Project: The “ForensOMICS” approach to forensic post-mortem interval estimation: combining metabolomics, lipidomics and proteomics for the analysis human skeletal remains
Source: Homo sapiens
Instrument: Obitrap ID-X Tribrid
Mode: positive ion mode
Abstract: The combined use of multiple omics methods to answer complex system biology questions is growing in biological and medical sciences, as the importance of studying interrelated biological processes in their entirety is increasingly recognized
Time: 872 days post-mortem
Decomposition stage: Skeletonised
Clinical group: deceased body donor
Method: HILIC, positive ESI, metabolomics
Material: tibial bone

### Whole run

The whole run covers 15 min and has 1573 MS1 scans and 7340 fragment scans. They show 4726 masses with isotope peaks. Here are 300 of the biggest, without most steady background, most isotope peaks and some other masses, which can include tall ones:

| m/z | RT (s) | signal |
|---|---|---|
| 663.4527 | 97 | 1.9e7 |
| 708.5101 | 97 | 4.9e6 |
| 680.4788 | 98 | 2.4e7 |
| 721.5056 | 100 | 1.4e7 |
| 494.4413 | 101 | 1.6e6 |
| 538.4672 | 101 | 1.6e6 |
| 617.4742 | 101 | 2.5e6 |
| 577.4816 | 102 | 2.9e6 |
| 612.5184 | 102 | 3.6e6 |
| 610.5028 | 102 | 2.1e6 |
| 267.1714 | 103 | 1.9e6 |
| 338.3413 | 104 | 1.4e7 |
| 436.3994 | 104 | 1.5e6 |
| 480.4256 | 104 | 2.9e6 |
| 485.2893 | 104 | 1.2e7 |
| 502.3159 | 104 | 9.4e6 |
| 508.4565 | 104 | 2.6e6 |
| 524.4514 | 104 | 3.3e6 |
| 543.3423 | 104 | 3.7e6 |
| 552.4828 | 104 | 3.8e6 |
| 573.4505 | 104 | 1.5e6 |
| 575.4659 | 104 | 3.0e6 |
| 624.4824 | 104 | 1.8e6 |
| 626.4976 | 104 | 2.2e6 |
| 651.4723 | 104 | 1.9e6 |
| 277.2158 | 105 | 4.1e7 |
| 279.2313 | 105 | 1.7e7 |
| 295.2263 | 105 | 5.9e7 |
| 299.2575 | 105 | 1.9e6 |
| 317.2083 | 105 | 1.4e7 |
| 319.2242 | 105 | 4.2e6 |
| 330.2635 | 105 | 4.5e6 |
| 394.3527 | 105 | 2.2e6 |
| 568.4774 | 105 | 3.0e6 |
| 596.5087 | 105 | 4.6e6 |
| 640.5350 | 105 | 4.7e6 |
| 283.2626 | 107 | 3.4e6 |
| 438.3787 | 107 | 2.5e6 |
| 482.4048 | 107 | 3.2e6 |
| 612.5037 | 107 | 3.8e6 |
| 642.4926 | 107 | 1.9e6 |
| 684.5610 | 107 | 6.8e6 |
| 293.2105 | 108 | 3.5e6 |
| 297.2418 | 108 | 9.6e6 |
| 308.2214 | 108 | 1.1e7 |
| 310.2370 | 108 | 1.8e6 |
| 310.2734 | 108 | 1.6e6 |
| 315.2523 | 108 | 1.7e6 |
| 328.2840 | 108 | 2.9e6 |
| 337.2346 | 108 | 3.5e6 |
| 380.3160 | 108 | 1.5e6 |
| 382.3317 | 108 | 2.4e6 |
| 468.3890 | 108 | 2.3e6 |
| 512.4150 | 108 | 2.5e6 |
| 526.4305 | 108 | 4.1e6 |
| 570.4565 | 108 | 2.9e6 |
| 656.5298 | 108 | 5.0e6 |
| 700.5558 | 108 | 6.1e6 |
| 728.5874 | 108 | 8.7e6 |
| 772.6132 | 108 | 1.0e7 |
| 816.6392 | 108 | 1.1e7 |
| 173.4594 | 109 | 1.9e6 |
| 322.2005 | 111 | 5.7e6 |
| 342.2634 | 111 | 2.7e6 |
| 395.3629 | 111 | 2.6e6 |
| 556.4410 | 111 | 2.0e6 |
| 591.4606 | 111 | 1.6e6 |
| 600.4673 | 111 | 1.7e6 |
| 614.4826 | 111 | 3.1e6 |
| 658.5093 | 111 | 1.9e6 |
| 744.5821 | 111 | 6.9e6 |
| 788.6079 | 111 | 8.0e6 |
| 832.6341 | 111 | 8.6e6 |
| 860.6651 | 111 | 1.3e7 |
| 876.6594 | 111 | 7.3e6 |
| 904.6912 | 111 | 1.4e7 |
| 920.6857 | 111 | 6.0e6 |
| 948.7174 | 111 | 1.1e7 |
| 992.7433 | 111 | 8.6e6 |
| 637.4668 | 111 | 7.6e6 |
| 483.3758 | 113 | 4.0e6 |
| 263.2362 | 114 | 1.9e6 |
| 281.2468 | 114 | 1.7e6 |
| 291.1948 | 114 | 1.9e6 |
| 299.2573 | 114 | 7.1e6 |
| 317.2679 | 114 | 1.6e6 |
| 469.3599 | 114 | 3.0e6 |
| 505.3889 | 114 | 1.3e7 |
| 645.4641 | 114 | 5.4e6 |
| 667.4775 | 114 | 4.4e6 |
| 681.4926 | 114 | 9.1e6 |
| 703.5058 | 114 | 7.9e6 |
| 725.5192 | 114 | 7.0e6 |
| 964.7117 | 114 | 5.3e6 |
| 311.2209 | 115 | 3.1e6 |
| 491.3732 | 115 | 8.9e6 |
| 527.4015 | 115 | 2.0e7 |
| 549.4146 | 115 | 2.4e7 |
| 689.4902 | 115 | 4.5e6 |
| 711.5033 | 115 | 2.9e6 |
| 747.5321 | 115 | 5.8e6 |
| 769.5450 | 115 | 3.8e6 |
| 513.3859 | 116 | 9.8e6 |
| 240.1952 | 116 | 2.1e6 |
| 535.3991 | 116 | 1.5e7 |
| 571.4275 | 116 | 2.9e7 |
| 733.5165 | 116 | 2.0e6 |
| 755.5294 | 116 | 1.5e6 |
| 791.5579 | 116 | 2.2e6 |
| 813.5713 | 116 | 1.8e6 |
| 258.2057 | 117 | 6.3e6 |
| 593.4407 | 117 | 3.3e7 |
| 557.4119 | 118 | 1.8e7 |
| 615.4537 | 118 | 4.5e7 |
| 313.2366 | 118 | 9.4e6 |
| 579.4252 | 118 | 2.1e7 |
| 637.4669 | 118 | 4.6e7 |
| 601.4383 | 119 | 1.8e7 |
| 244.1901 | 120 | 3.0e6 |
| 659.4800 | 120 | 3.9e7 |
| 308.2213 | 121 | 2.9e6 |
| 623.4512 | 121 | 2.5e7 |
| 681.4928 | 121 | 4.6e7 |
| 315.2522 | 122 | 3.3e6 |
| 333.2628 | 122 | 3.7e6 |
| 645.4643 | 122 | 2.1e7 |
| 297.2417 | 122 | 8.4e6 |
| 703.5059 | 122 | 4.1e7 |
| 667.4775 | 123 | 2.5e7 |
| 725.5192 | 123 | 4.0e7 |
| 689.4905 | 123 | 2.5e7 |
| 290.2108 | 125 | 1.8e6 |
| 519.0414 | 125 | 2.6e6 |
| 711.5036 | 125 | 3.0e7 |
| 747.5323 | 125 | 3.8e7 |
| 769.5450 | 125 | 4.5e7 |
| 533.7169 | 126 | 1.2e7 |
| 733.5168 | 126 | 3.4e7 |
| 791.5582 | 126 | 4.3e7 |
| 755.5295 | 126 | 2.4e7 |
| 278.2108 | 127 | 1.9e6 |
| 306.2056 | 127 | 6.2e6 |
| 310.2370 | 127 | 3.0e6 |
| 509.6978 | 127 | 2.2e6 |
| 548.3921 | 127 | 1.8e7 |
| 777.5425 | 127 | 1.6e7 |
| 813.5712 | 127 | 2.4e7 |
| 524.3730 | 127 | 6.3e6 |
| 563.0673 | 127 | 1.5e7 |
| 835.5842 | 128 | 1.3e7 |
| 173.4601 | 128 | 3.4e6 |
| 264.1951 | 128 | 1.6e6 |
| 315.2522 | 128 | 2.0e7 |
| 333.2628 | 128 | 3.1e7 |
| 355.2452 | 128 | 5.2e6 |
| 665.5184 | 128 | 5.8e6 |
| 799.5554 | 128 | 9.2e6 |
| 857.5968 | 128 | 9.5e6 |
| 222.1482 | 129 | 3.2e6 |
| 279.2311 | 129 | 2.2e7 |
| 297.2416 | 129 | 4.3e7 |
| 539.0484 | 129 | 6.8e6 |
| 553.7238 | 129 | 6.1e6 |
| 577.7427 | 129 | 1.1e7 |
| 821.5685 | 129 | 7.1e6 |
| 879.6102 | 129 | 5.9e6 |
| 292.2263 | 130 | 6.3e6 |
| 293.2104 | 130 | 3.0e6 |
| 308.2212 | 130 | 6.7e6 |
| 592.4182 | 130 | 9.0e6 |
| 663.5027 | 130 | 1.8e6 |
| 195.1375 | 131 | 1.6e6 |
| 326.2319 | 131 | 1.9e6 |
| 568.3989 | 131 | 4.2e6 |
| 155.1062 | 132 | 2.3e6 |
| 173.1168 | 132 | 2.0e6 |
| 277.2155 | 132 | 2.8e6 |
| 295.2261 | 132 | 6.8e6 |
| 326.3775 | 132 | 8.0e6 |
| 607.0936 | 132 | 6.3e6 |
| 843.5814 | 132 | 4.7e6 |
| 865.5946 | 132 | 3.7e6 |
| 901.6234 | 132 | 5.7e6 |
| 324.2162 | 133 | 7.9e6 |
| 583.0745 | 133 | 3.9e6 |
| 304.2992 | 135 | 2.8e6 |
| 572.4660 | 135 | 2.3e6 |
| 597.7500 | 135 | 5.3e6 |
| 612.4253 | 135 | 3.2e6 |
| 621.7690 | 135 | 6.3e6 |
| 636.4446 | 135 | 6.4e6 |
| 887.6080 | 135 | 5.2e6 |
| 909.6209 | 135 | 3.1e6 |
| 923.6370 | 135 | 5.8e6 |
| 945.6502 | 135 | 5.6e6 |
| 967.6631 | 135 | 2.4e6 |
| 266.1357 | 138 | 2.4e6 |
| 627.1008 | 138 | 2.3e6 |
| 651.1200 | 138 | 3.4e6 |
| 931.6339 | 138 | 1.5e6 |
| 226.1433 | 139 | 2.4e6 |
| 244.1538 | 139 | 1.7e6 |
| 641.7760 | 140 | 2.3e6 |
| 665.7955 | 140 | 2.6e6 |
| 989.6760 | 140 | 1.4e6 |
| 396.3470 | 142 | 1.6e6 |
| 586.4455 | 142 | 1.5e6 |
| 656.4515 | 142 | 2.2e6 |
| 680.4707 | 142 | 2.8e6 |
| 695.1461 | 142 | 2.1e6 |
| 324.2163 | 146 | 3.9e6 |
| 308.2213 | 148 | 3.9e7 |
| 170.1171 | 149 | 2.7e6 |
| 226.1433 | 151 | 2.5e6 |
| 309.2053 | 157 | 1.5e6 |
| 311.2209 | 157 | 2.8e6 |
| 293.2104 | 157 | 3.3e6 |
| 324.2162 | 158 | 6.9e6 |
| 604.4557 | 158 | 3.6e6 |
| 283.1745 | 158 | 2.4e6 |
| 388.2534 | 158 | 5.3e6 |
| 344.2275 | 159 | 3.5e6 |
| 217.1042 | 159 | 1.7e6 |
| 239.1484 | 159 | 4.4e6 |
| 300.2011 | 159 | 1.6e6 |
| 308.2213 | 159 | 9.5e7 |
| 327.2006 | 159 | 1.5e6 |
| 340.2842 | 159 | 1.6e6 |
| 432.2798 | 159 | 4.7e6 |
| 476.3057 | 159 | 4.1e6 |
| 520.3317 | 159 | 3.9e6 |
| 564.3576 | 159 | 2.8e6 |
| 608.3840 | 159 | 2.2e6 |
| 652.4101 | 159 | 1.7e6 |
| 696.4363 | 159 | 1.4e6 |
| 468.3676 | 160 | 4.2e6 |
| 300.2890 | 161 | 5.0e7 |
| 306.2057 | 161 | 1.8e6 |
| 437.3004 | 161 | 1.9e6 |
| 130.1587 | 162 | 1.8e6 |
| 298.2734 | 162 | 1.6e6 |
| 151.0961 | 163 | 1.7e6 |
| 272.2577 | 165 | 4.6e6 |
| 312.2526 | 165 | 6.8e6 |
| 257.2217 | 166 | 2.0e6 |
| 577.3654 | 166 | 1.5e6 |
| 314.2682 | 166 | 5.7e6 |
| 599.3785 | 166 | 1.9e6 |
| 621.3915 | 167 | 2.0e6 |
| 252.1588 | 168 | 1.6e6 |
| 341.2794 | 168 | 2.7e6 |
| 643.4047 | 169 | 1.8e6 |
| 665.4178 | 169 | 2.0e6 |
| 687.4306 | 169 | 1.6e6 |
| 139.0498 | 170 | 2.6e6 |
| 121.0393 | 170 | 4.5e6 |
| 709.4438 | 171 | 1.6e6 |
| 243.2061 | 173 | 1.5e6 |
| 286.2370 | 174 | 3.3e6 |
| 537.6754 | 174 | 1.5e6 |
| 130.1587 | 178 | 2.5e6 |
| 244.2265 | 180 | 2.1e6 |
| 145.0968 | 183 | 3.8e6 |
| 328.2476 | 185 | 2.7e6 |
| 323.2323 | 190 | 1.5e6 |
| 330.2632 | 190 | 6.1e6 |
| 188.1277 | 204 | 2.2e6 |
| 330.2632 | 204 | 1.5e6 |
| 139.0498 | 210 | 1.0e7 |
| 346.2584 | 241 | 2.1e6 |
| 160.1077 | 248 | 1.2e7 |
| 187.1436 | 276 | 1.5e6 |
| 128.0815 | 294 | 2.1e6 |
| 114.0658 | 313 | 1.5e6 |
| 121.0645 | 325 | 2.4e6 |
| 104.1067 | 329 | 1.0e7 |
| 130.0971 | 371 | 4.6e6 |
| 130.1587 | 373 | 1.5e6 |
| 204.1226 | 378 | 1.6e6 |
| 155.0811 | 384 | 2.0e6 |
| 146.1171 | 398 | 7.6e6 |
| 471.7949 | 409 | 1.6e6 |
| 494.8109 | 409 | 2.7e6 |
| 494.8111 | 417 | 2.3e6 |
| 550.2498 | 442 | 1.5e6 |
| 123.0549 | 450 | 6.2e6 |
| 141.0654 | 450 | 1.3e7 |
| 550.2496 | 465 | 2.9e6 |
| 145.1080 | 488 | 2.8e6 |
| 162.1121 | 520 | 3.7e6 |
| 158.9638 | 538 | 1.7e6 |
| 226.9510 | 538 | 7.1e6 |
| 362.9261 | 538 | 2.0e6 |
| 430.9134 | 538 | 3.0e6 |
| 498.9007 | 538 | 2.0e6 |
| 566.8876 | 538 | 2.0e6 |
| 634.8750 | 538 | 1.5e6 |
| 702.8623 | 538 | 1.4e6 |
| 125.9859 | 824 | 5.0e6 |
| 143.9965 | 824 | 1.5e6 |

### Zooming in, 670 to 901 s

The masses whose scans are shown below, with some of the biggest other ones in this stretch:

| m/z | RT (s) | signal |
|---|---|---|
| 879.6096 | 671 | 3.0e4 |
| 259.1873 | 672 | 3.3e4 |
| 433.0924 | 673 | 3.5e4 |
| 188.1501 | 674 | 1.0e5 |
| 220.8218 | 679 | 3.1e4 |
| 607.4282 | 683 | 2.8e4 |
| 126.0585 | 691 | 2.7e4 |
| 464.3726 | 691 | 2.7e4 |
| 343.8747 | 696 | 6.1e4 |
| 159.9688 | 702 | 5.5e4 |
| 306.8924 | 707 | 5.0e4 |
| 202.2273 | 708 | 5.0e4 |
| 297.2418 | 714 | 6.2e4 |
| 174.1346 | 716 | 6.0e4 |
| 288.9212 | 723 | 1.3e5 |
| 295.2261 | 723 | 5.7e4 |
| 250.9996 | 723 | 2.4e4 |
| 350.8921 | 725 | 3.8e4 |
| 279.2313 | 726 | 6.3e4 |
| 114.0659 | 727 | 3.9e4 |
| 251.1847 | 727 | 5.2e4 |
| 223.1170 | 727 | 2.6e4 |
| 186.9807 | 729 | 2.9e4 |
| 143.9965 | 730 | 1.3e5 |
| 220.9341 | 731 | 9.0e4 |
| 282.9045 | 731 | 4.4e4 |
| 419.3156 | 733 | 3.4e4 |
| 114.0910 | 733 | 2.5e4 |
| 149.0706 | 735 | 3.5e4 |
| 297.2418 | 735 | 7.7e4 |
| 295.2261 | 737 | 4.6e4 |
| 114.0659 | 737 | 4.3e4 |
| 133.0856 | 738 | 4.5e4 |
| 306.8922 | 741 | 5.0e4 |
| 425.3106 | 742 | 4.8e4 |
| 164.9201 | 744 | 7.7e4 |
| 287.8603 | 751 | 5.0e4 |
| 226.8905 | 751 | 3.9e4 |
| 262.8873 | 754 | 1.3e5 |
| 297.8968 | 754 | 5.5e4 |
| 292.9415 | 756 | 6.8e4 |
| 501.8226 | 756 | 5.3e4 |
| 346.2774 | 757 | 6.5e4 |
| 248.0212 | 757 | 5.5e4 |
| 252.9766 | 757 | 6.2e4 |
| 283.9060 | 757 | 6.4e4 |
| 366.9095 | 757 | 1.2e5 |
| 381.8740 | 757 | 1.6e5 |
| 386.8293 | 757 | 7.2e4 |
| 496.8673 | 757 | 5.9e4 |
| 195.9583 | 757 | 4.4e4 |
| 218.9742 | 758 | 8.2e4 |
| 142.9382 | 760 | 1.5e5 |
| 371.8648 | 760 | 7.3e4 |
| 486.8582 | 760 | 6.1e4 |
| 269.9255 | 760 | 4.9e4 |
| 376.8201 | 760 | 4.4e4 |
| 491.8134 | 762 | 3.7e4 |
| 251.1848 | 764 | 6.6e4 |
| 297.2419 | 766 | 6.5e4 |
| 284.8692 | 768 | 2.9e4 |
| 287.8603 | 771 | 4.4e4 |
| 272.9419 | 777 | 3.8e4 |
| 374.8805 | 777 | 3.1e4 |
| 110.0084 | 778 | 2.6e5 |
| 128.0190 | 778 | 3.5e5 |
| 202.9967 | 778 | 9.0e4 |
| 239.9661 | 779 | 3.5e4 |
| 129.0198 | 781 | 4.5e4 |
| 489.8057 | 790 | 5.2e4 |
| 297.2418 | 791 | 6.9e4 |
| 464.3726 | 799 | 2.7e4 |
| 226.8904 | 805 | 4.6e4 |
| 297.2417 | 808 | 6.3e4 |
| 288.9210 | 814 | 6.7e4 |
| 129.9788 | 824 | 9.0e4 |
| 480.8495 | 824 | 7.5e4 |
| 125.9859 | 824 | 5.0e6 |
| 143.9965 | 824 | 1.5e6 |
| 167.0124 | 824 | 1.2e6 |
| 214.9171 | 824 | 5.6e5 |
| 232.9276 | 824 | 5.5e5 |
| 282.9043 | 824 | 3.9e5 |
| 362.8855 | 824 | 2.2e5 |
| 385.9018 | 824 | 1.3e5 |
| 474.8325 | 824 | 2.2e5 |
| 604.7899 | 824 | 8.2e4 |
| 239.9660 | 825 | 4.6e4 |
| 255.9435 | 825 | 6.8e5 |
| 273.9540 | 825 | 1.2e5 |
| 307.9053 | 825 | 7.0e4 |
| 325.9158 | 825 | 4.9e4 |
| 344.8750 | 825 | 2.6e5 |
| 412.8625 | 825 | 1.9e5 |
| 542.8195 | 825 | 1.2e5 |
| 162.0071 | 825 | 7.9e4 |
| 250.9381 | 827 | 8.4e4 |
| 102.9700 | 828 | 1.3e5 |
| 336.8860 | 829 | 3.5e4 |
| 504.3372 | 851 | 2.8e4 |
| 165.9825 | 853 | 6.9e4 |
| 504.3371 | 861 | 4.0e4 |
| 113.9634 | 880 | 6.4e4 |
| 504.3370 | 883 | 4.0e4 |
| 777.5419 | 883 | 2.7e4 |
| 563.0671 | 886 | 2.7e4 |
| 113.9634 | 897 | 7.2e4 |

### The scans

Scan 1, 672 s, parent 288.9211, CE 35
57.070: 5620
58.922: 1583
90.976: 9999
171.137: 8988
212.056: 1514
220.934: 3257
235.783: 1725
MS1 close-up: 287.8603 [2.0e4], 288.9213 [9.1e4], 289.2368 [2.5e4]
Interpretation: Unassigned.

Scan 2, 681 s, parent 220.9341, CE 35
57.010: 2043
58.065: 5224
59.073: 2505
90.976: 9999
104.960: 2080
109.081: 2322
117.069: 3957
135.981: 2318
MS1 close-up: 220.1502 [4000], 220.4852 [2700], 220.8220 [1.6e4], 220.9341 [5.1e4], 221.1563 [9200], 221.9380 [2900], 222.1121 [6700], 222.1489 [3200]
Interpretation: Unassigned.

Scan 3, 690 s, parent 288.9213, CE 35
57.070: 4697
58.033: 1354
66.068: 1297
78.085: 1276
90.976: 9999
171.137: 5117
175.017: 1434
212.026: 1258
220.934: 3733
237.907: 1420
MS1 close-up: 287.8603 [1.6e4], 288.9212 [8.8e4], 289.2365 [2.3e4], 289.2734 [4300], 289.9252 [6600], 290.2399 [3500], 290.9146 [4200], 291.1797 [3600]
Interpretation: No confident match or formula.

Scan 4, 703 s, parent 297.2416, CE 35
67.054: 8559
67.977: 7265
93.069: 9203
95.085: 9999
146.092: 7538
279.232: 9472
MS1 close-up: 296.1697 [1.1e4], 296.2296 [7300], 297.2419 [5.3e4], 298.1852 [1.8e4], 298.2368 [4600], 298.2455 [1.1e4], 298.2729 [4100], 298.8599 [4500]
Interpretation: Ion formula C18H33O3+; adduct and structure open. (p = 1.00).
Assigned peaks:
- 67.054 C5H7+
- 93.069 C7H9+
- 95.085 C7H11+
- 279.232 C18H31O2+ (H2O lost)

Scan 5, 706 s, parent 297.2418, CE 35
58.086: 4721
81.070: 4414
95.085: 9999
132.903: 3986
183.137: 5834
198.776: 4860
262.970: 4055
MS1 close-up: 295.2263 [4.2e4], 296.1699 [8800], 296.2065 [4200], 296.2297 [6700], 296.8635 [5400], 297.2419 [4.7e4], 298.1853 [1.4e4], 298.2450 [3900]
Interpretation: Ion formula C18H33O3+; adduct and structure open. (p = 0.92).
Assigned peaks:
- 81.070 C6H9+
- 95.085 C7H11+
- 183.137 C11H19O2+

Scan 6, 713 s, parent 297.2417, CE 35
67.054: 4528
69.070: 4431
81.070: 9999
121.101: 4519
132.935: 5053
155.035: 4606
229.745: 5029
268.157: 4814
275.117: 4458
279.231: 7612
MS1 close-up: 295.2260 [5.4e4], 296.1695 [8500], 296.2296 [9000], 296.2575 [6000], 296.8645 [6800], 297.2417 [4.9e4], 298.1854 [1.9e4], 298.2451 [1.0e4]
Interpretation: Ion formula C18H33O3+; adduct and structure open. (p = 0.97).
Assigned peaks:
- 67.054 C5H7+
- 69.070 C5H9+
- 81.070 C6H9+
- 121.101 C9H13+
- 279.231 C18H31O2+ (H2O lost)

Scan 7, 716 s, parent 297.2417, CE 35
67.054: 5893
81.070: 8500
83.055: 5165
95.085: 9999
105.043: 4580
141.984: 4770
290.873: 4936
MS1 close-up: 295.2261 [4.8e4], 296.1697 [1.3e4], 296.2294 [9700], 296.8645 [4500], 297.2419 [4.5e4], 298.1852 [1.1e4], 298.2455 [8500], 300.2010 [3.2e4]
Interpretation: Ion formula C18H33O3+; adduct and structure open. (p = 0.94).
Assigned peaks:
- 67.054 C5H7+
- 81.070 C6H9+
- 95.085 C7H11+

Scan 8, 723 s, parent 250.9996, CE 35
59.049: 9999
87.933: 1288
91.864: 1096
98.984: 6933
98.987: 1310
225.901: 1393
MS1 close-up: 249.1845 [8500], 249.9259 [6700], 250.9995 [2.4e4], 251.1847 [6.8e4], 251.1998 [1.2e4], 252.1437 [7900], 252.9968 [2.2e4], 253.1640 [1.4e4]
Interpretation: Ion formula probably C6H14Cl2O4P+. This scan alone may not settle the call. (p = 0.72) The spectrum may be mixed.
Assigned peaks:
- 59.049 C3H7O+
Ranked candidates for C6H13Cl2O4P [M+H]+:
- 29% Bis-(1-chloro-2-propyl) phosphate, CC(CCl)OP(=O)(O)OC(C)CCl
- 71% something else

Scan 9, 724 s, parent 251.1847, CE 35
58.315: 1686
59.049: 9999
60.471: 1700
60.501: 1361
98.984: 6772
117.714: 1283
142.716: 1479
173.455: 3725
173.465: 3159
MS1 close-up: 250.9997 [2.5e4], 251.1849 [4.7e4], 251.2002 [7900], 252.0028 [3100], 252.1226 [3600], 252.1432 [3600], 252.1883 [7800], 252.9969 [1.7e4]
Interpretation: Ion formula C12H27O5+; adduct and structure open. This scan alone may not settle the call. Some main peaks are unassigned, so the spectrum may be mixed.

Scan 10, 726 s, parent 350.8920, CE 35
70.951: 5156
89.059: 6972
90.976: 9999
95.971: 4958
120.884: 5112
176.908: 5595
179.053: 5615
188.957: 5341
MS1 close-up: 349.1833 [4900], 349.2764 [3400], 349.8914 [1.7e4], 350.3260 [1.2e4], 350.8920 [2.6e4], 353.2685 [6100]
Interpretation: Likely inorganic or metal-containing ion. (p = 0.65)

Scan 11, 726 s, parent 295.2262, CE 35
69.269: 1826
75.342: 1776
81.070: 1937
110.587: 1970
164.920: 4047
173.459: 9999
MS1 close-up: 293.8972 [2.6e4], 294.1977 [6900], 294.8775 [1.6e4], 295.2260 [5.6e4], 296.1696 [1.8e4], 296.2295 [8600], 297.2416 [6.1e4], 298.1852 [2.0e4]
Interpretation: Ion formula probably C18H31O3+. This scan alone may not settle the call. Some main peaks are unassigned, so the spectrum may be mixed.

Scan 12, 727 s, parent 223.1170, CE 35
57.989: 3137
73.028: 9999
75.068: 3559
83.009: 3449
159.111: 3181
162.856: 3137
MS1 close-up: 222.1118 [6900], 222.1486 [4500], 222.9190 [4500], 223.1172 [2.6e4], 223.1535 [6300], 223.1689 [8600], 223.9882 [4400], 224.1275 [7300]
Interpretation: Ion formula probably C9H19O6+. Some main peaks are unassigned, so the spectrum may be mixed.

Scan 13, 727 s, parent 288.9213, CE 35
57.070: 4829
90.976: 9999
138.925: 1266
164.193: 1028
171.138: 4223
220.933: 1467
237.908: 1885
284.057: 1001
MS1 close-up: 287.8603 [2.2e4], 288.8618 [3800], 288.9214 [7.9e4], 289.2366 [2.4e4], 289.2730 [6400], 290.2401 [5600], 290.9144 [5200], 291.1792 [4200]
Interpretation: Not annotated.

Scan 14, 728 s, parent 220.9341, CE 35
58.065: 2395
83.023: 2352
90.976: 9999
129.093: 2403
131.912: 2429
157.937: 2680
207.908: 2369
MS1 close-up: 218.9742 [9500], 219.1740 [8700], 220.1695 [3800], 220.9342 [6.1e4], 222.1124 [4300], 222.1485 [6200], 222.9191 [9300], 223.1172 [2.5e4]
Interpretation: Likely inorganic or metal-containing ion. (p = 0.65)

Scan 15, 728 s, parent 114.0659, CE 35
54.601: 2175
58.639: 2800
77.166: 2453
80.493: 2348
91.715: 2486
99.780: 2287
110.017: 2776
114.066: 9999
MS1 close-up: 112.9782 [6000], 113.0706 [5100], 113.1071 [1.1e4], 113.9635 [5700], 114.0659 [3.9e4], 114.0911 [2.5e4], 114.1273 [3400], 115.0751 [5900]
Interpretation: Ion formula probably C4H8N3O+. This scan alone may not settle the call. The spectrum may be mixed.

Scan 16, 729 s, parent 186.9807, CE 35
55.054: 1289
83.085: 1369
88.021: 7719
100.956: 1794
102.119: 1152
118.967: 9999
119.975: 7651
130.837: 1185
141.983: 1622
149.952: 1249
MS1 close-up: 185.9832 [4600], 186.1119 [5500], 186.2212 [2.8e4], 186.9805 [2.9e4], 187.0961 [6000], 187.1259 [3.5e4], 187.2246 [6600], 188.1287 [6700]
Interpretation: Likely inorganic or metal-containing ion. (p = 0.80) The spectrum may be mixed.

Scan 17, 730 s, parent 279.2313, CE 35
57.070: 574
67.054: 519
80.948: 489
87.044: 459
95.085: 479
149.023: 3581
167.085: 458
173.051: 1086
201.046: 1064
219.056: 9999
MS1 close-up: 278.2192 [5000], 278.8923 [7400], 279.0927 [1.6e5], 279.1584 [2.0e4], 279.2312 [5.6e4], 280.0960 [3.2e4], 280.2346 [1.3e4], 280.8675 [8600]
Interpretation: Ion formula C18H31O2+; adduct and structure open. Another ion of the same compound would help confirm this. The spectrum may be mixed.

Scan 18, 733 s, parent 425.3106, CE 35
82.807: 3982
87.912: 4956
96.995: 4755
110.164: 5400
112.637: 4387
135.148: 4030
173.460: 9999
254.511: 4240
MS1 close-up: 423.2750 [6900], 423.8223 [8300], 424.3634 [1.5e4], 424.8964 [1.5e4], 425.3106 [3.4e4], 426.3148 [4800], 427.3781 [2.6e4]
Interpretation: Ion formula probably C21H45O8+. This scan alone may not settle the call. Some main peaks are unassigned, so the spectrum may be mixed.

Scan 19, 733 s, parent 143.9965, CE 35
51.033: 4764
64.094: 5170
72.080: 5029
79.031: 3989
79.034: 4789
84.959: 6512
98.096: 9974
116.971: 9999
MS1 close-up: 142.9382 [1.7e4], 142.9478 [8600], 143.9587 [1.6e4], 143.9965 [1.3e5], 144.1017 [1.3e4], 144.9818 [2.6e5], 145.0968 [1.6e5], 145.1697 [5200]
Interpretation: Likely inorganic or metal-containing ion. This scan alone may not settle the call. (p = 0.78)

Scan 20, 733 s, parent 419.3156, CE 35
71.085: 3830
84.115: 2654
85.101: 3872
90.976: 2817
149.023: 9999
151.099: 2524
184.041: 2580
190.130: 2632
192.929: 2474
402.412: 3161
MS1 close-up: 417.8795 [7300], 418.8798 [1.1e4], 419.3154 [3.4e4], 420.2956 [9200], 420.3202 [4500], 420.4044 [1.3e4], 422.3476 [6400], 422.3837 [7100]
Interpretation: Ion formula probably C26H43O4+. Some main peaks are unassigned, so the spectrum may be mixed.

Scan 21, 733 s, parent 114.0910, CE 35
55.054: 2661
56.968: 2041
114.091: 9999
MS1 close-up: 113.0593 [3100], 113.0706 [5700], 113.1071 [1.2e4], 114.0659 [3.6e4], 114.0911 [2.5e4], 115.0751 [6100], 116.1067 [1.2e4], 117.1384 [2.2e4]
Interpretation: Ion formula C6H12NO+; adduct and structure open. Another ion of the same compound would help confirm this. (p = 0.94).
Assigned peaks:
- 55.054 C4H7+ (C2H5NO lost)
- 114.091 C6H12NO+ precursor

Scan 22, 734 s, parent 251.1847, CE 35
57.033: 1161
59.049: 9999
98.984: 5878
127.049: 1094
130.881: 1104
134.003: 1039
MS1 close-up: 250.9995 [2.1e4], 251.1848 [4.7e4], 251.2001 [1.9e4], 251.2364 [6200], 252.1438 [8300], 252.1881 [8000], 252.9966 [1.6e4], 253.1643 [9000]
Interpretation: Likely formula C12H26O5 ([M+H]+, ion C12H27O5+). (p = 0.93). Class: Organooxygen compounds.
Assigned peaks:
- 57.033 C3H5O+
- 59.049 C3H7O+
Ranked candidates for C12H26O5 [M+H]+:
- 46% Tetrapropylene glycol, CC(O)COC(C)COC(C)COC(C)CO
- 10% 3-[3-[3-(3-hydroxypropoxy)propoxy]propoxy]propan-1-ol, OCCCOCCCOCCCOCCCO
- 6% CC(O)COCC(C)OC(C)COCC(C)O
- 6% CC(O)COC(C)COCC(C)OCC(C)O
- 6% 1-[2-[2-(2-hydroxypropoxy)propoxy]propoxy]propan-2-ol, CC(O)COCC(C)OCC(C)OCC(C)O
- 26% something else

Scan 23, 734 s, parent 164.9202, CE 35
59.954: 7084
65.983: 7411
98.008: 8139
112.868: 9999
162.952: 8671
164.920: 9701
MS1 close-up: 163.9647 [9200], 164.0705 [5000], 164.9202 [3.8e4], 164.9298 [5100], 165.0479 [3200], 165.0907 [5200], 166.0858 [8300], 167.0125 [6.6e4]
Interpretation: Likely inorganic or metal-containing ion. (p = 0.65)

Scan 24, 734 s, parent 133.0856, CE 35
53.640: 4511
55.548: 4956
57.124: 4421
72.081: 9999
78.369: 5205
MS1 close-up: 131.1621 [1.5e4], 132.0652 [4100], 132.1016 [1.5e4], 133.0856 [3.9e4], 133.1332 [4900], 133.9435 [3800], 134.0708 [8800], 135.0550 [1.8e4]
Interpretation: Ion formula C6H13O3+; adduct and structure open. This scan alone may not settle the call. Some main peaks are unassigned, so the spectrum may be mixed.

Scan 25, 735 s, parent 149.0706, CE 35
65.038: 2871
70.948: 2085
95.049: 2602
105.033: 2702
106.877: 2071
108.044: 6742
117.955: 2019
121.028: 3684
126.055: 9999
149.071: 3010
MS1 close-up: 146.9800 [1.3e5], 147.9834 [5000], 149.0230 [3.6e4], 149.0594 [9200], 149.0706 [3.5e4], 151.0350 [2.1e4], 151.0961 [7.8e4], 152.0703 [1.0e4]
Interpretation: Ion formula C8H9N2O+; adduct and structure open. This scan alone may not settle the call. Some main peaks are unassigned, so the spectrum may be mixed. The spectrum may be mixed.

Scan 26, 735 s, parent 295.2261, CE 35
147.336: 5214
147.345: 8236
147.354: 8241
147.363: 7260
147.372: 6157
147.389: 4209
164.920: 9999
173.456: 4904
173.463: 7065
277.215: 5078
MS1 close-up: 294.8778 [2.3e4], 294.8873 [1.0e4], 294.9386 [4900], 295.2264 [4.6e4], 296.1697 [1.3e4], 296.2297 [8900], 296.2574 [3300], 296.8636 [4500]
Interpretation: Ion formula probably C18H31O3+. Some main peaks are unassigned, so the spectrum may be mixed.

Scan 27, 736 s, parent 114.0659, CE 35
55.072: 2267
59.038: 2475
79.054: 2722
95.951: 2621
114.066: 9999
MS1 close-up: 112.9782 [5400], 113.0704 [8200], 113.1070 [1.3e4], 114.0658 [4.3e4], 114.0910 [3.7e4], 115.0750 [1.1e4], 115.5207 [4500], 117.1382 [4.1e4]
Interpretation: Ion formula C4H8N3O+; adduct and structure open. This scan alone may not settle the call.

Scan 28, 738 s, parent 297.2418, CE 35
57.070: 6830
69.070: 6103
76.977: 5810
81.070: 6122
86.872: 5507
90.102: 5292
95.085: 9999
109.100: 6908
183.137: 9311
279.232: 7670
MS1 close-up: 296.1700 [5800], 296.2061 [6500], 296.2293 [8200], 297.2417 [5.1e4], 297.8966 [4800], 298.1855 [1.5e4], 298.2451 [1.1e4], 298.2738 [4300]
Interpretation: Ion formula C18H33O3+; adduct and structure open. (p = 1.00). Class: Fatty Acyls.
Assigned peaks:
- 57.070 C4H9+
- 69.070 C5H9+
- 81.070 C6H9+
- 95.085 C7H11+
- 109.100 C8H13+
- 183.137 C11H19O2+
- 279.232 C18H31O2+ (H2O lost)

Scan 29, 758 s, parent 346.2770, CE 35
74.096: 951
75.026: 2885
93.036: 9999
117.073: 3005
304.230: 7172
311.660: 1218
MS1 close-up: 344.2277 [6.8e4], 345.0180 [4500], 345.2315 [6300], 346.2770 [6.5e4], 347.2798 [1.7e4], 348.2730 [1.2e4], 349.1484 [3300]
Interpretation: Best formula C19H39NO2S as [M+H]+; not identified further.
Assigned peaks:
- 74.096 C4H12N+
- 75.026 C3H7S+
- 93.036 C3H9OS+
- 117.073 C6H13S+
- 304.230 C16H34NO2S+ (C3H6 lost)

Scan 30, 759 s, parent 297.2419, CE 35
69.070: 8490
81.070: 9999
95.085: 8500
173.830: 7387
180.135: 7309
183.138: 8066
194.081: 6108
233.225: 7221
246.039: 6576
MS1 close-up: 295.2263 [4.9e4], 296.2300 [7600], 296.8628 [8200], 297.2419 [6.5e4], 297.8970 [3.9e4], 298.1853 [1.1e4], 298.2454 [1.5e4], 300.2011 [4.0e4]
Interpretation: Ion formula C18H33O3+; adduct and structure open. (p = 0.98).
Assigned peaks:
- 69.070 C5H9+
- 81.070 C6H9+
- 95.085 C7H11+
- 183.138 C11H19O2+
- 233.225 C17H29+ (CH2O2 + H2O lost)

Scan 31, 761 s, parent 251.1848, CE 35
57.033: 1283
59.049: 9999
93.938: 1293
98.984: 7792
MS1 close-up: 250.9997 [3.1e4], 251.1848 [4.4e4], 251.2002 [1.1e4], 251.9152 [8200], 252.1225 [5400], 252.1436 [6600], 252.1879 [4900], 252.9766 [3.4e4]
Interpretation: Likely formula C12H26O5 ([M+H]+, ion C12H27O5+). (p = 0.95). Class: Organooxygen compounds.
Assigned peaks:
- 57.033 C3H5O+
- 59.049 C3H7O+
Ranked candidates for C12H26O5 [M+H]+:
- 46% Tetrapropylene glycol, CC(O)COC(C)COC(C)COC(C)CO
- 10% 3-[3-[3-(3-hydroxypropoxy)propoxy]propoxy]propan-1-ol, OCCCOCCCOCCCOCCCO
- 6% CC(O)COCC(C)OC(C)COCC(C)O
- 6% CC(O)COC(C)COCC(C)OCC(C)O
- 6% 1-[2-[2-(2-hydroxypropoxy)propoxy]propoxy]propan-2-ol, CC(O)COCC(C)OCC(C)OCC(C)O
- 26% something else

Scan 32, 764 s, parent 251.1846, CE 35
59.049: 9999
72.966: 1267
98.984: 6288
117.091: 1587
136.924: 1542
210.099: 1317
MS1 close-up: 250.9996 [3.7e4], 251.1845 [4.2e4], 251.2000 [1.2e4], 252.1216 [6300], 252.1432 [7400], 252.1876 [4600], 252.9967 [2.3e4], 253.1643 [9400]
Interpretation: Likely formula C12H26O5 ([M+H]+, ion C12H27O5+). (p = 0.93). Class: Organooxygen compounds.
Assigned peaks:
- 59.049 C3H7O+
- 117.091 C6H13O2+
Ranked candidates for C12H26O5 [M+H]+:
- 46% Tetrapropylene glycol, CC(O)COC(C)COC(C)COC(C)CO
- 10% 3-[3-[3-(3-hydroxypropoxy)propoxy]propoxy]propan-1-ol, OCCCOCCCOCCCOCCCO
- 6% CC(O)COCC(C)OC(C)COCC(C)O
- 6% CC(O)COC(C)COCC(C)OCC(C)O
- 6% 1-[2-[2-(2-hydroxypropoxy)propoxy]propoxy]propan-2-ol, CC(O)COCC(C)OCC(C)OCC(C)O
- 26% something else

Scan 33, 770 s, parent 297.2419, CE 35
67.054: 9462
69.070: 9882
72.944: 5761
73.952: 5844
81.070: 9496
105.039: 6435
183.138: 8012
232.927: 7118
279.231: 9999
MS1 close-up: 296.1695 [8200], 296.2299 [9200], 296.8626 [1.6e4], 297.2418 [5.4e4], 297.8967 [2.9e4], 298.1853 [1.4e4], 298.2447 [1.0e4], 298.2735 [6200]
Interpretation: Ion formula C18H33O3+; adduct and structure open. (p = 1.00).
Assigned peaks:
- 67.054 C5H7+
- 69.070 C5H9+
- 81.070 C6H9+
- 183.138 C11H19O2+
- 279.231 C18H31O2+ (H2O lost)

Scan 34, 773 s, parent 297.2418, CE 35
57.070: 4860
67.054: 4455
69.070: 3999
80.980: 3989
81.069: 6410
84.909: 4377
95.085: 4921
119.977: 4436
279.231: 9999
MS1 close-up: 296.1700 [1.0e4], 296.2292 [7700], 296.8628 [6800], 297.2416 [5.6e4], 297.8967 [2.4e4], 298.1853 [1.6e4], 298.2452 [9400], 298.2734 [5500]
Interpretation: Ion formula C18H33O3+; adduct and structure open. (p = 1.00).
Assigned peaks:
- 57.070 C4H9+
- 67.054 C5H7+
- 69.070 C5H9+
- 81.069 C6H9+
- 95.085 C7H11+
- 279.231 C18H31O2+ (H2O lost)

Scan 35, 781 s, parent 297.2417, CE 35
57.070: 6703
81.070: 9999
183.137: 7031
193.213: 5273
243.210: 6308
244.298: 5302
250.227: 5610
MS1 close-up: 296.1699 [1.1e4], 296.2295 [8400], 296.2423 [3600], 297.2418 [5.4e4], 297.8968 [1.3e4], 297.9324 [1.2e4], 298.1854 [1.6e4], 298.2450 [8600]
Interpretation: Ion formula C18H33O3+; adduct and structure open. (p = 0.97).
Assigned peaks:
- 57.070 C4H9+
- 81.070 C6H9+
- 183.137 C11H19O2+
- 243.210 C18H27+ (3 H2O lost)

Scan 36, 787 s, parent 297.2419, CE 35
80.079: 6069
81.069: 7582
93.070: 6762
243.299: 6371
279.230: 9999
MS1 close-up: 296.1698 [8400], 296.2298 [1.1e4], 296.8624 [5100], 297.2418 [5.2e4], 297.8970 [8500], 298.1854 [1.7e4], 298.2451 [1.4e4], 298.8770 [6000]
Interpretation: Ion formula C18H33O3+; adduct and structure open. (p = 1.00).
Assigned peaks:
- 81.069 C6H9+
- 93.070 C7H9+
- 279.230 C18H31O2+ (H2O lost)

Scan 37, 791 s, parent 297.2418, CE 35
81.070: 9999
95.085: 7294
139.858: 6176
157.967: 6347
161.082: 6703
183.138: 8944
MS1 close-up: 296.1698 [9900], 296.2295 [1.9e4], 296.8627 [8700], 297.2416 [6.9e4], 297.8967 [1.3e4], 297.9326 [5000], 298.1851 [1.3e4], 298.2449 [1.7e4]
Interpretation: Ion formula C18H33O3+; adduct and structure open. (p = 0.97).
Assigned peaks:
- 81.070 C6H9+
- 95.085 C7H11+
- 183.138 C11H19O2+

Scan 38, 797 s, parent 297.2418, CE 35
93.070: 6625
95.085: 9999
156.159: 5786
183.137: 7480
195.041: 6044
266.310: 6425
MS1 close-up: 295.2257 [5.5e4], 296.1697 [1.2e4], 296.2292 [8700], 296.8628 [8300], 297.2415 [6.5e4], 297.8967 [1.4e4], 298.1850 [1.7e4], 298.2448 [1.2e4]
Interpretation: Ion formula C18H33O3+; adduct and structure open. (p = 0.99).
Assigned peaks:
- 93.070 C7H9+
- 95.085 C7H11+
- 183.137 C11H19O2+

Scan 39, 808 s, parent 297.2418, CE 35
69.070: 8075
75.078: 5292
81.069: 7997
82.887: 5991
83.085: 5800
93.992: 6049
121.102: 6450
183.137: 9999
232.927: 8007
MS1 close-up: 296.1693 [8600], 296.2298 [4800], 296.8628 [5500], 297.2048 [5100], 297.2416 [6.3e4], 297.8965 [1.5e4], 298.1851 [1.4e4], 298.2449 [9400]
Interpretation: Ion formula C18H33O3+; adduct and structure open. (p = 0.99).
Assigned peaks:
- 69.070 C5H9+
- 81.069 C6H9+
- 83.085 C6H11+
- 121.102 C9H13+
- 183.137 C11H19O2+

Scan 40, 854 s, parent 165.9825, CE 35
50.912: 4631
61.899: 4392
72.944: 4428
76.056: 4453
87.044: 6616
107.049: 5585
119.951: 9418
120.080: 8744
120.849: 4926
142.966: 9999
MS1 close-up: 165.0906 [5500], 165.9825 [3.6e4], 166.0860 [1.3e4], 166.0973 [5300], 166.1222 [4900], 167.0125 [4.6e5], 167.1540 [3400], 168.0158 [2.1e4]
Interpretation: Likely inorganic or metal-containing ion. This scan alone may not settle the call. (p = 0.78)

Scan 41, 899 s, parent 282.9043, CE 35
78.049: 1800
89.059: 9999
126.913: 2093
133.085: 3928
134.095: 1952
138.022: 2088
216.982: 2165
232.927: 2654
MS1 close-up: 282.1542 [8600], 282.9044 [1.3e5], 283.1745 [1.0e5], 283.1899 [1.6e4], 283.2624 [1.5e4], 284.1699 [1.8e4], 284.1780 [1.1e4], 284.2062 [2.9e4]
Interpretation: Not annotated. The spectrum may be mixed.

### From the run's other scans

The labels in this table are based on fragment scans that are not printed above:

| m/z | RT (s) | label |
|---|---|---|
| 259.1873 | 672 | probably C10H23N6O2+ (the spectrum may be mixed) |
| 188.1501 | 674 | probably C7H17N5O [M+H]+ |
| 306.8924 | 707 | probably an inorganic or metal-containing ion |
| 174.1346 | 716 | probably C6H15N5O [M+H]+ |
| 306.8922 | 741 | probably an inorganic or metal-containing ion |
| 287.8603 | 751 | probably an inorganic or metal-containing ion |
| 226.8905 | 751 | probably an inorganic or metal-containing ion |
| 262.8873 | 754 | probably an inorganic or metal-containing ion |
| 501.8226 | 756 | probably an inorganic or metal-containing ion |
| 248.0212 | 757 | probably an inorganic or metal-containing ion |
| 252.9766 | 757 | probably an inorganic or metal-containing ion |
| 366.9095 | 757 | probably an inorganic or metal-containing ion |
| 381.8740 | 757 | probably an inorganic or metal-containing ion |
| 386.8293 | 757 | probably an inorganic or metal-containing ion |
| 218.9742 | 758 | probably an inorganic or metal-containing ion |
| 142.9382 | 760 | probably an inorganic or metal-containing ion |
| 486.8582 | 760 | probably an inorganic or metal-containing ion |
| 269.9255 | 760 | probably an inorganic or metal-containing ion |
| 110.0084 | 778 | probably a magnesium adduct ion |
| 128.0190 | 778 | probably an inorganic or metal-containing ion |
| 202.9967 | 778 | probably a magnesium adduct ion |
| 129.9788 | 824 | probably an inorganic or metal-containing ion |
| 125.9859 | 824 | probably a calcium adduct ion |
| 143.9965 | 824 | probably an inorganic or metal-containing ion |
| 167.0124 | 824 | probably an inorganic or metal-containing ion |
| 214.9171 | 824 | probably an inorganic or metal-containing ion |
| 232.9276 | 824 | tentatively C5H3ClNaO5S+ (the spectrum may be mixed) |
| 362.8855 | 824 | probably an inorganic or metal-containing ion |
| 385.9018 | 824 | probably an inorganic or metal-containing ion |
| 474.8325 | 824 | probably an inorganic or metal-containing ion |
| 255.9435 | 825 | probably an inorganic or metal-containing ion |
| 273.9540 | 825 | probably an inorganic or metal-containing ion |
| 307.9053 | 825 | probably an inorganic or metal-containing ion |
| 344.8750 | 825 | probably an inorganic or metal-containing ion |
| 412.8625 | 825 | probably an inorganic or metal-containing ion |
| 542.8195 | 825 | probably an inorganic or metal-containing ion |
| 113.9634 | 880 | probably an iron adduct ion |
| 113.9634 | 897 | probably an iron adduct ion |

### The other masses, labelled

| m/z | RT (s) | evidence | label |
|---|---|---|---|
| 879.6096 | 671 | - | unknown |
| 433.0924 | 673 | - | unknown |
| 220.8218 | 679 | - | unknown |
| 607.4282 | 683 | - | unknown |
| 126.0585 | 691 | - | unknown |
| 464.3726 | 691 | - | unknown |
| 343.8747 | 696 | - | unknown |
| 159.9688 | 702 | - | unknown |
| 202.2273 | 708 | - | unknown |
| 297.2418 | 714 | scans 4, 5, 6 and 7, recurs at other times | C18H33O3+ (perhaps background, or a peak's tail) |
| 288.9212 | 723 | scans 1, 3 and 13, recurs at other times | unknown (perhaps background, or a peak's tail) |
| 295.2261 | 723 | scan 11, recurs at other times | tentatively C18H31O3+ (the spectrum may be mixed) (perhaps background, or a peak's tail) |
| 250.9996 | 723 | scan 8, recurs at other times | tentatively C6H14Cl2O4P+ (the spectrum may be mixed) (perhaps background, or a peak's tail) |
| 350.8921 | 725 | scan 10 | probably an inorganic or metal-containing ion |
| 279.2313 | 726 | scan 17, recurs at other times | probably C18H31O2+ (the spectrum may be mixed) (perhaps background, or a peak's tail) |
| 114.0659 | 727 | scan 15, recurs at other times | tentatively C4H8N3O+ (the spectrum may be mixed) (perhaps background, or a peak's tail) |
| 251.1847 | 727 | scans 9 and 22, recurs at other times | probably C12H26O5 [M+H]+ (perhaps background, or a peak's tail) |
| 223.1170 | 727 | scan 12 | tentatively C9H19O6+ (the spectrum may be mixed) |
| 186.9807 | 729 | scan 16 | probably an inorganic or metal-containing ion |
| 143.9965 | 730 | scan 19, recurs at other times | probably an inorganic or metal-containing ion (perhaps background, or a peak's tail) |
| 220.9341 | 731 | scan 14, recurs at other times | probably an inorganic or metal-containing ion (perhaps background, or a peak's tail) |
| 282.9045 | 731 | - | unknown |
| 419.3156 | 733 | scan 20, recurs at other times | tentatively C26H43O4+ (the spectrum may be mixed) (perhaps background, or a peak's tail) |
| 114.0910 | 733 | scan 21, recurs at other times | probably C6H12NO+ (perhaps background, or a peak's tail) |
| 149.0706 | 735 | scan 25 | probably C8H9N2O+ (the spectrum may be mixed) |
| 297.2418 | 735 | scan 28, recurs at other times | C18H33O3+ (perhaps background, or a peak's tail) |
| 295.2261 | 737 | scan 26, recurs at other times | tentatively C18H31O3+ (the spectrum may be mixed) (perhaps background, or a peak's tail) |
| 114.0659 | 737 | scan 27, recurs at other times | probably C4H8N3O+ (perhaps background, or a peak's tail) |
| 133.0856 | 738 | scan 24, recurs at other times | probably C6H13O3+ (the spectrum may be mixed) (perhaps background, or a peak's tail) |
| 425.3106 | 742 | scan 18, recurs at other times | tentatively C21H45O8+ (the spectrum may be mixed) (perhaps background, or a peak's tail) |
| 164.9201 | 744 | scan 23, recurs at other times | probably an inorganic or metal-containing ion (perhaps background, or a peak's tail) |
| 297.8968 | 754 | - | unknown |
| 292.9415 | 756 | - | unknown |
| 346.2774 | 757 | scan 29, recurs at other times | probably C19H39NO2S [M+H]+ (perhaps background, or a peak's tail) |
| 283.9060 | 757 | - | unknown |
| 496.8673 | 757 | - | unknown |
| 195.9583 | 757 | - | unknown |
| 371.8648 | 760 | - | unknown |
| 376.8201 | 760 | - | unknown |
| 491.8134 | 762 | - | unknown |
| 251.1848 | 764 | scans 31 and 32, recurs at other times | probably C12H26O5 [M+H]+ (perhaps background, or a peak's tail) |
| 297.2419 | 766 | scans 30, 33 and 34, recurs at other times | C18H33O3+ (perhaps background, or a peak's tail) |
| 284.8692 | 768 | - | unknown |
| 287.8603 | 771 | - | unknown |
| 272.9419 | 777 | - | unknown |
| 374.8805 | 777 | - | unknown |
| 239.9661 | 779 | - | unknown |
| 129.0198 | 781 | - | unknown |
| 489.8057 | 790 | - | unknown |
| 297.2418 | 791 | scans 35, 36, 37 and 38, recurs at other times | C18H33O3+ (perhaps background, or a peak's tail) |
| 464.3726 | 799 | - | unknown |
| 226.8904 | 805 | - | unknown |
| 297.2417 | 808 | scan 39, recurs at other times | C18H33O3+ (perhaps background, or a peak's tail) |
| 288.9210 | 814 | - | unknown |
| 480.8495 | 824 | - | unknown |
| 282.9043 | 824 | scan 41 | unknown |
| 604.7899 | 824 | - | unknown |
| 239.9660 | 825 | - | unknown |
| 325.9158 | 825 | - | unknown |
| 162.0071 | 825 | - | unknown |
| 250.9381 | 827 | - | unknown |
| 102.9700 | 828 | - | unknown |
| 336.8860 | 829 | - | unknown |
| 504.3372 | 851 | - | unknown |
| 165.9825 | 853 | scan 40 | probably an inorganic or metal-containing ion |
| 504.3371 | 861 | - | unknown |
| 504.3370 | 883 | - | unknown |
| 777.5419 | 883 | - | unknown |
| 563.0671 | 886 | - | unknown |